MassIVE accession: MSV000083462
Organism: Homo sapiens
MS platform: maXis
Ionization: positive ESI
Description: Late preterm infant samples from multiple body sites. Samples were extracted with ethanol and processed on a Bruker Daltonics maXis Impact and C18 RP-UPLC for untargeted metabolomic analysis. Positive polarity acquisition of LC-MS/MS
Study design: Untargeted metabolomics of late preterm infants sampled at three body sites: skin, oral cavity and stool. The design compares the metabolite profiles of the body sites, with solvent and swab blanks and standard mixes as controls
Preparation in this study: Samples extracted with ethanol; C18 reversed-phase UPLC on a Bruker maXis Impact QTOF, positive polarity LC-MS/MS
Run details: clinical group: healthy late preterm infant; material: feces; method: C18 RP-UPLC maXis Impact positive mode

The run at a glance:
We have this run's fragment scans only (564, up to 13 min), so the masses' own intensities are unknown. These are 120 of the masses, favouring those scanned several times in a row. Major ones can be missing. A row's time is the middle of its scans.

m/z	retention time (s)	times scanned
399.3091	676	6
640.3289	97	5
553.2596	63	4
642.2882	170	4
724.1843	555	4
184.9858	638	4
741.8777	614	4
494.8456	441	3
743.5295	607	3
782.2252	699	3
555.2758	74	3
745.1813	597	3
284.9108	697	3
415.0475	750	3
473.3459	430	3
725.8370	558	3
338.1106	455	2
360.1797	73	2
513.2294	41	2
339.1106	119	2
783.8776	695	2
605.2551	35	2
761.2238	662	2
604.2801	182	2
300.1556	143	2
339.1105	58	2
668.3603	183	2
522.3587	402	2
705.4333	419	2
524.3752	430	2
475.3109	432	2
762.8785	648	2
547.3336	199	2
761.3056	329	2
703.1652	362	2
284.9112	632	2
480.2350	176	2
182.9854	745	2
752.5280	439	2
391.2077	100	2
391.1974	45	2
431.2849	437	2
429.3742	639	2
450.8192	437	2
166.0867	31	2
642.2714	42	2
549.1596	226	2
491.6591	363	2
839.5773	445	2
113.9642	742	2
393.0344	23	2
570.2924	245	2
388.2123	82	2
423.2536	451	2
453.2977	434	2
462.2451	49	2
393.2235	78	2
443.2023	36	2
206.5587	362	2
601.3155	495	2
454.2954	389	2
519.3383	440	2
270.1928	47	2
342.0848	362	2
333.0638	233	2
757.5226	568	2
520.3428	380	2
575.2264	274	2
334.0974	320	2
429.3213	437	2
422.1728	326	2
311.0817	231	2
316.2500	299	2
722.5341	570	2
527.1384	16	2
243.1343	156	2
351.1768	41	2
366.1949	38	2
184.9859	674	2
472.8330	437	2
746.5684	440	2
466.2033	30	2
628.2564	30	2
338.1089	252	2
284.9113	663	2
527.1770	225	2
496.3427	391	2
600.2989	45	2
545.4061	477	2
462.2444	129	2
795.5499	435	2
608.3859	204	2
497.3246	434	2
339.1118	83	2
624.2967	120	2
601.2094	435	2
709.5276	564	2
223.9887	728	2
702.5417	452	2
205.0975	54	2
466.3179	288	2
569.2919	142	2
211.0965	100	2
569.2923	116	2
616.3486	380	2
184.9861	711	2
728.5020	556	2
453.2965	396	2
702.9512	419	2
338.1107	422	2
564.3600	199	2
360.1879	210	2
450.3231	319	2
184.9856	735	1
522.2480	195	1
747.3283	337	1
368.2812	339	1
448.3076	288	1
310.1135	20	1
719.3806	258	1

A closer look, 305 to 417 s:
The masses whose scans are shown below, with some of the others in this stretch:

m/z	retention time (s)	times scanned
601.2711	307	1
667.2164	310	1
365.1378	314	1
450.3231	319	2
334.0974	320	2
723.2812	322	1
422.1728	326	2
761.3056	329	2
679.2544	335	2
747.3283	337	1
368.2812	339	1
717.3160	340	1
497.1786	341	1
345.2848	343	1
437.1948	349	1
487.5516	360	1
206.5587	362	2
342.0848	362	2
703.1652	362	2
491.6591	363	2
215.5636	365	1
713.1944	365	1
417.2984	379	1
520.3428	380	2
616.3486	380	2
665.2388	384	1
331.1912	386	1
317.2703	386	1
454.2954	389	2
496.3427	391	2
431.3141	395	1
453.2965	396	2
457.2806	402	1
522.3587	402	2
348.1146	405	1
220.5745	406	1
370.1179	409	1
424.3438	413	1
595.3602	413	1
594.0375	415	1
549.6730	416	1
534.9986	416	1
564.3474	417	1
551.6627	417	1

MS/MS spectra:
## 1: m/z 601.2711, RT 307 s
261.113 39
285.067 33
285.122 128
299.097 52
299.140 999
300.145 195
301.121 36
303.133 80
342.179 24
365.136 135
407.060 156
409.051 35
C33H37N4O7+; most likely C33H36N4O7 as [M+H]+. No structure assigned. Likely class: Tetrapyrroles and derivatives.
Ranked candidates for C33H36N4O7 [M+H]+:
  C=CC1=C(C)C(=Cc2[nH]c(Cc3[nH]c(C=C4NC(=O)C(C)=C4C=C)c(C)c3CCC(=O)O)c(CCC(=O)O)c2C)[NH+]([O-])C1=O: 0.10
  C=CC1=C(C)C(=Cc2[nH]c(Cc3[nH]c(C=C4NC(=O)C(C)=C4C4CO4)c(C)c3CCC(=O)O)c(CCC(=O)O)c2C)NC1=O (in silico): 0.07
  C=CC1=C(C)C(=O)NC1=Cc1[nH]c(Cc2[nH]c(C=C3NC(=O)C(C4CO4)=C3C)c(C)c2CCC(=O)O)c(CCC(=O)O)c1C (in silico): 0.03
  none of these: 0.80
Annotated peaks:
  365.136 C17H21N2O7+
  299.140 C17H19N2O3+
  285.122 C11H17N4O5+

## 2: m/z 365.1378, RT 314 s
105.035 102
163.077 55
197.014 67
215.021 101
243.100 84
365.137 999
[M+Na]+ of C20H22O5; a weak lead is Di(propylene glycol) dibenzoate, CC(COCC(C)OC(=O)c1ccccc1)OC(=O)c1ccccc1 or something close to it.
Ranked candidates for C20H22O5 [M+Na]+:
  Di(propylene glycol) dibenzoate, CC(COCC(C)OC(=O)c1ccccc1)OC(=O)c1ccccc1: 0.15
  [2-(benzoyloxymethyl)-2-(hydroxymethyl)butyl] benzoate, CCC(CO)(COC(=O)c1ccccc1)COC(=O)c1ccccc1: 0.09
  3-(3-benzoyloxypropoxy)propyl benzoate, O=C(OCCCOCCCOC(=O)c1ccccc1)c1ccccc1: 0.06
  1-(1-benzoyloxypropoxy)propyl benzoate, CCC(OC(=O)c1ccccc1)OC(CC)OC(=O)c1ccccc1: 0.06
  2-(2-benzoyloxypropoxy)propyl benzoate, CC(COC(=O)c1ccccc1)OCC(C)OC(=O)c1ccccc1: 0.04
  none of these: 0.60
Annotated peaks:
  365.137 C20H22NaO5+ (precursor)
  243.100 C13H16NaO3+
  163.077 C10H11O2+
  105.035 C7H5O+

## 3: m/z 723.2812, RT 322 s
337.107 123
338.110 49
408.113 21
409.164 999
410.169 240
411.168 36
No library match. Ranked ion formulas (unconfirmed): C40H44NaO11+ 0.09.

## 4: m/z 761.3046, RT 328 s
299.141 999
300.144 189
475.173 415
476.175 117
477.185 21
[M+H]+ of C39H44N4O12; a weak lead is Bilirubin glucuronide, C=CC1=C(C)C(=Cc2[nH]c(Cc3[nH]c(C=C4NC(=O)C(C)=C4C=C)c(C)c3CCC(=O)O)c(CCC(=O)OC3OC(C(=O)O)C(O)C(O)C3O)c2C)NC1=O or something close to it. Likely class: Tetrapyrroles and derivatives.
Ranked candidates for C39H44N4O12 [M+H]+:
  Bilirubin glucuronide, C=CC1=C(C)C(=Cc2[nH]c(Cc3[nH]c(C=C4NC(=O)C(C)=C4C=C)c(C)c3CCC(=O)O)c(CCC(=O)OC3OC(C(=O)O)C(O)C(O)C3O)c2C)NC1=O: 0.23
  mono(glucosyluronic acid)bilirubin, C=CC1=C(C)C(=Cc2[nH]c(Cc3[nH]c(C=C4NC(=O)C(C)=C4C=C)c(C)c3CCC(=O)OC3OC(C(=O)O)C(O)C(O)C3O)c(CCC(=O)O)c2C)NC1=O: 0.21
  C=CC1=C(C)C(=Cc2[nH]c(Cc3[nH]c(C=C4NC(=O)C(C)=C4C=C)c(C)c3CCC(=O)O)c(CCC(=O)OC3C(O)C(O)OC(C(=O)O)C3O)c2C)NC1=O: 0.03
  C=CC1=C(C)C(=Cc2[nH]c(Cc3[nH]c(C=C4NC(=O)C(C)=C4C=C)c(C)c3CCC(=O)O)c(CCC(=O)OC3C(O)OC(C(=O)O)C(O)C3O)c2C)NC1=O: 0.03
  none of these: 0.50
Annotated peaks:
  475.173 C23H27N2O9+
  299.141 C17H19N2O3+

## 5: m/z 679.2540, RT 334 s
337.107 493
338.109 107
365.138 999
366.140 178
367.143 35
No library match. Ranked ion formulas (unconfirmed): C33H44O13P+ 0.21.

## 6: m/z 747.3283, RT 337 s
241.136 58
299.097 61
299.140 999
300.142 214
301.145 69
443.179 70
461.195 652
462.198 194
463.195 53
[M+H]+ of C39H46N4O11; a weak lead is C=CC1=C(C)C(=Cc2[nH]c(Cc3[nH]c(C=C4NC(=O)C(C)=C4C=C)c(C)c3CCC(=O)OCC3OC(O)C(O)C(O)C3O)c(CCC(=O)O)c2C)NC1=O or something close to it.
Ranked candidates for C39H46N4O11 [M+H]+:
  C=CC1=C(C)C(=Cc2[nH]c(Cc3[nH]c(C=C4NC(=O)C(C)=C4C=C)c(C)c3CCC(=O)OCC3OC(O)C(O)C(O)C3O)c(CCC(=O)O)c2C)NC1=O: 0.08
  C=CC1=C(C)C(=Cc2[nH]c(Cc3[nH]c(C=C4NC(=O)C(C)=C4C=C)c(C)c3CCC(=O)O)c(CCC(=O)OC3OC(CO)C(O)C(O)C3O)c2C)NC1=O: 0.08
  C=CC1=C(C)C(=Cc2[nH]c(Cc3[nH]c(C=C4NC(=O)C(C)=C4C=C)c(C)c3CCC(=O)O)c(CCC(=O)OC3C(O)OC(CO)C(O)C3O)c2C)NC1=O (in silico): 0.03
  none of these: 0.81
Annotated peaks:
  443.179 C18H27N4O9+
  299.140 C17H19N2O3+
  241.136 C15H17N2O+

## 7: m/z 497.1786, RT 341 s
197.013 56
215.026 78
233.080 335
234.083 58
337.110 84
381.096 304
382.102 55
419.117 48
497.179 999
C25H30NaO9+; most likely C25H30O9 as [M+Na]+. No structure assigned. Likely class: Benzene and substituted derivatives.
Annotated peaks:
  497.179 C25H30NaO9+ (precursor)
  381.096 C19H18NaO7+
  337.110 C20H17O5+

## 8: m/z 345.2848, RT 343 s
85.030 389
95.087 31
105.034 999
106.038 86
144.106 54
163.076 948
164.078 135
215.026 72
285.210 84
Ion formula probably C19H38NO4+. What was isolated is the M+1 isotope of that ion.

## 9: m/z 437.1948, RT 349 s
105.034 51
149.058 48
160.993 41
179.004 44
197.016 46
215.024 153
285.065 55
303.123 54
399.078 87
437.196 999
Ion formula probably C24H30NaO6+. A better scan would help confirm this.

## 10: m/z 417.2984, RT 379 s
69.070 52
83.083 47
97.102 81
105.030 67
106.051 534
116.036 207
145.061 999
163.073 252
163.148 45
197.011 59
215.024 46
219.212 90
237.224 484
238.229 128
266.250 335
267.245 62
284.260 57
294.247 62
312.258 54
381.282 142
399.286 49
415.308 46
C21H41N2O6+; most likely C21H40N2O6 as [M+H]+. No structure assigned. Likely class: Carboxylic acids and derivatives.
Ranked candidates for C21H40N2O6 [M+H]+:
  CCCCCCCCCCCCCC(O)CC(=O)NCC(=O)NC(CO)C(=O)O (in silico): 0.18
  CC(C)CCCCCCCCCCC(O)CC(=O)NCC(=O)NC(CO)C(=O)O (in silico): 0.04
  none of these: 0.78
Annotated peaks:
  399.286 C21H39N2O5+
  284.260 C17H34NO2+
  267.245 C16H31N2O+
  266.250 C17H32NO+
  219.212 C16H27+
  163.148 C12H19+
  163.073 C5H11N2O4+
  145.061 C5H9N2O3+
  116.036 C4H6NO3+
  106.051 C3H8NO3+
  105.030 C2H5N2O3+
  97.102 C7H13+
  69.070 C5H9+

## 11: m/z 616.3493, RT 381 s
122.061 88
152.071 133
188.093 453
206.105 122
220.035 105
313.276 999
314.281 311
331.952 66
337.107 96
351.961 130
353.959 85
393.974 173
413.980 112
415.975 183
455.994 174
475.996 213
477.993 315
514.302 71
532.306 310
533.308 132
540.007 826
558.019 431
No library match. No confident formula. Small ions: 122.061 C7H8NO+.

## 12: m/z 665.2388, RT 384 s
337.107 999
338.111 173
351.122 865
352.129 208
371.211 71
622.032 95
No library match. Ranked ion formulas (unconfirmed): C39H37O10+ 0.13.

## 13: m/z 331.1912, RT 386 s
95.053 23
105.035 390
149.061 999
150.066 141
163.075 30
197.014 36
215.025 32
[M+Na]+ of C18H28O4; best candidate, uncertain: 2-(2-heptoxyethoxy)ethyl benzoate, CCCCCCCOCCOCCOC(=O)c1ccccc1.
Ranked candidates for C18H28O4 [M+Na]+:
  2-(2-heptoxyethoxy)ethyl benzoate, CCCCCCCOCCOCCOC(=O)c1ccccc1: 0.58
  none of these: 0.42
Annotated peaks:
  149.061 C9H9O2+
  105.035 C7H5O+

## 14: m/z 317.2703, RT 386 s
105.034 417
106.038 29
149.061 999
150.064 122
C18H37O4+; most likely C18H36O4 as [M+H]+. No structure assigned.

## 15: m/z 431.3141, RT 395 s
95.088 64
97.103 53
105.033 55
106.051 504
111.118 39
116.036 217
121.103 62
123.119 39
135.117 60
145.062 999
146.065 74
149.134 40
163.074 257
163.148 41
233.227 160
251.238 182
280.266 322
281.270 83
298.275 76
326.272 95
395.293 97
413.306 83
[M+H]+ of C22H42N2O6; a weak lead is N-3-hydroxy-13-methyl-hexadecanoyl glycyl-serine, CC(C)CCCCCCCCCCCC(O)CC(=O)NCC(=O)NC(CO)C(=O)O or something close to it. Likely class: Carboxylic acids and derivatives.
Annotated peaks:
  413.306 C22H41N2O5+
  395.293 C22H39N2O4+
  326.272 C19H36NO3+
  298.275 C18H36NO2+
  280.266 C18H34NO+
  251.238 C17H31O+
  233.227 C17H29+
  163.148 C12H19+
  149.134 C11H17+
  145.062 C5H9N2O3+
  135.117 C10H15+
  121.103 C9H13+
  116.036 C4H6NO3+
  106.051 C3H8NO3+
  105.033 C7H5O+
  97.103 C7H13+

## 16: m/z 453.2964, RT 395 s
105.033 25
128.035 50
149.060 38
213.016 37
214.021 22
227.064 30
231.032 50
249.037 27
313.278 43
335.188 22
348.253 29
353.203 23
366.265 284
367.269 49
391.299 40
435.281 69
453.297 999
Comes out with scan 15, and the two masses fit one molecule, C22H42N2O6, as [M+H]+ there and [M+Na]+ here. That would make the ion C22H42N2NaO6+.
Ranked candidates for C22H42N2O6 [M+Na]+:
  N-3-hydroxy-13-methyl-hexadecanoyl glycyl-serine, CC(C)CCCCCCCCCCCC(O)CC(=O)NCC(=O)NC(CO)C(=O)O: 0.23
  CCCCCCCCCCCCCCC(O)CC(=O)NCC(=O)NC(CO)C(=O)O (in silico): 0.05
  CCCC(C)CCCCCCCCCC(O)CC(=O)NCC(=O)NC(CO)C(=O)O: 0.03
  none of these: 0.69
Annotated peaks:
  453.297 C22H42N2NaO6+ (precursor)
  227.064 C7H12N2NaO5+
  149.060 C9H9O2+
  128.035 C5H6NO3+
  105.033 C7H5O+

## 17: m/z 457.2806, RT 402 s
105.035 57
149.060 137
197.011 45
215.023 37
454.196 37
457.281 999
[M+Na]+ of C22H42O8; best candidate, uncertain: Bis[2-(2-butoxyethoxy)ethyl] hexandioate, CCCCOCCOCCOC(=O)CCCCC(=O)OCCOCCOCCCC. This ion alone may not settle the call.
Annotated peaks:
  457.281 C22H42NaO8+ (precursor)
  149.060 C9H9O2+
  105.035 C7H5O+

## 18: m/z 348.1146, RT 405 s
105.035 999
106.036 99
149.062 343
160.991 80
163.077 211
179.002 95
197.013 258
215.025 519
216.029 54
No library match. No confident formula.

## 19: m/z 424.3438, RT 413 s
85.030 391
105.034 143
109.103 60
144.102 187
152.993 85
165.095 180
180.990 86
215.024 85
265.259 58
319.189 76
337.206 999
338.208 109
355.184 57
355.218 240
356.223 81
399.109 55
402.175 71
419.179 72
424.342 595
The ion is C25H46NO4+. A better scan would help confirm this. Some main peaks are unassigned, so the spectrum may be mixed.

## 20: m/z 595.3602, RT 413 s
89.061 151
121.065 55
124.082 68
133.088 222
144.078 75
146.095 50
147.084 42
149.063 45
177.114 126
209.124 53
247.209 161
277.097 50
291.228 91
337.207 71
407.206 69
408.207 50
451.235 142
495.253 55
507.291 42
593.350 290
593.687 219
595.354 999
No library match. No confident formula. Small ions: 89.061 C4H9O2+. Commonly read as 89.061 (polyethylene glycol unit), though other structures fit.

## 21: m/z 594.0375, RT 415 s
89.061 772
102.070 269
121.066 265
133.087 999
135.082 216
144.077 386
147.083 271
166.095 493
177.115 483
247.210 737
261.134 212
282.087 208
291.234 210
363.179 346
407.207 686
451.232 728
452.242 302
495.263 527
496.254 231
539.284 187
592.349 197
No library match. No confident formula. Small ions: 135.082 C9H11O+, 121.066 C8H9O+, 89.061 C4H9O2+. Commonly read as 89.061 (polyethylene glycol unit), though other structures fit.

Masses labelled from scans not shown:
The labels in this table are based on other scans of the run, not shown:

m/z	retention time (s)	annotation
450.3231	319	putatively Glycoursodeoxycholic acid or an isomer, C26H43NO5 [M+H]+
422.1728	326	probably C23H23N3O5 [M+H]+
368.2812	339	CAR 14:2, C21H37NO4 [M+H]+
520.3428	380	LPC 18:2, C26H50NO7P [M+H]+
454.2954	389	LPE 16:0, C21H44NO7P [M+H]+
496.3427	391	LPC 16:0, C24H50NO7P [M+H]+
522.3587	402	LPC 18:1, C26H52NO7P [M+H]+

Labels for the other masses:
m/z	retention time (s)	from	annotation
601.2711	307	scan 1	probably C33H36N4O7 [M+H]+
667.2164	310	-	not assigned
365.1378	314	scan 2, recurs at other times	tentatively Di(propylene glycol) dibenzoate or an isomer, C20H22O5 [M+Na]+, usually a lab contaminant (perhaps background, or a peak's tail)
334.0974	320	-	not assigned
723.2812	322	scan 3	not assigned
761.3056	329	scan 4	tentatively Bilirubin glucuronide or an isomer, C39H44N4O12 [M+H]+
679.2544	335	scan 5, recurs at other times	not assigned (perhaps background, or a peak's tail)
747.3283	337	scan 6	tentatively C=CC1=C(C)C(=Cc2[nH]c(Cc3[nH]c(C=C4NC(=O)C(C)=C4C=C)c(C)c3CCC(=O)OCC3OC(O)C(O)C(O)C3O)c(CCC(=O)O)c2C)NC1=O or an isomer, C39H46N4O11 [M+H]+
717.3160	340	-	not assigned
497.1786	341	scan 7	probably C25H30O9 [M+Na]+
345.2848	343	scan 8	perhaps an isotope peak of C19H38NO4+
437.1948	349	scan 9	tentatively C24H30NaO6+
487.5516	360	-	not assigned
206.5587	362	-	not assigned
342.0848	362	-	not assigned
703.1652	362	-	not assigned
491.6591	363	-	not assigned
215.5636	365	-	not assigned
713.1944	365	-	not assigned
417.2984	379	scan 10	probably C21H40N2O6 [M+H]+
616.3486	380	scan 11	not assigned
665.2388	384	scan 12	not assigned
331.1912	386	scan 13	tentatively 2-(2-heptoxyethoxy)ethyl benzoate, C18H28O4 [M+Na]+, usually a lab contaminant
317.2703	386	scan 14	probably C18H36O4 [M+H]+
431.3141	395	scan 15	tentatively N-3-hydroxy-13-methyl-hexadecanoyl glycyl-serine or an isomer, C22H42N2O6 [M+H]+
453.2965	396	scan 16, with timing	probably [M+Na]+ of the molecule that gives 431.3141 (C22H42N2O6)
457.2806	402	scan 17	tentatively Bis[2-(2-butoxyethoxy)ethyl] hexandioate, C22H42O8 [M+Na]+, usually a lab contaminant
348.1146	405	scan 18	not assigned
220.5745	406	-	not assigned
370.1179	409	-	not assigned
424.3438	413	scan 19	probably C25H46NO4+ (the spectrum may be mixed)
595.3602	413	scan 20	not assigned
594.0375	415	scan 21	not assigned
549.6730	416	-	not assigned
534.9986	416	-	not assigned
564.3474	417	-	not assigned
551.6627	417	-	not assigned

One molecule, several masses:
- At 395 s, 2 masses probably come from one molecule, tentatively N-3-hydroxy-13-methyl-hexadecanoyl glycyl-serine or an isomer (C22H42N2O6): 431.3141 [M+H]+ and 453.2965 [M+Na]+.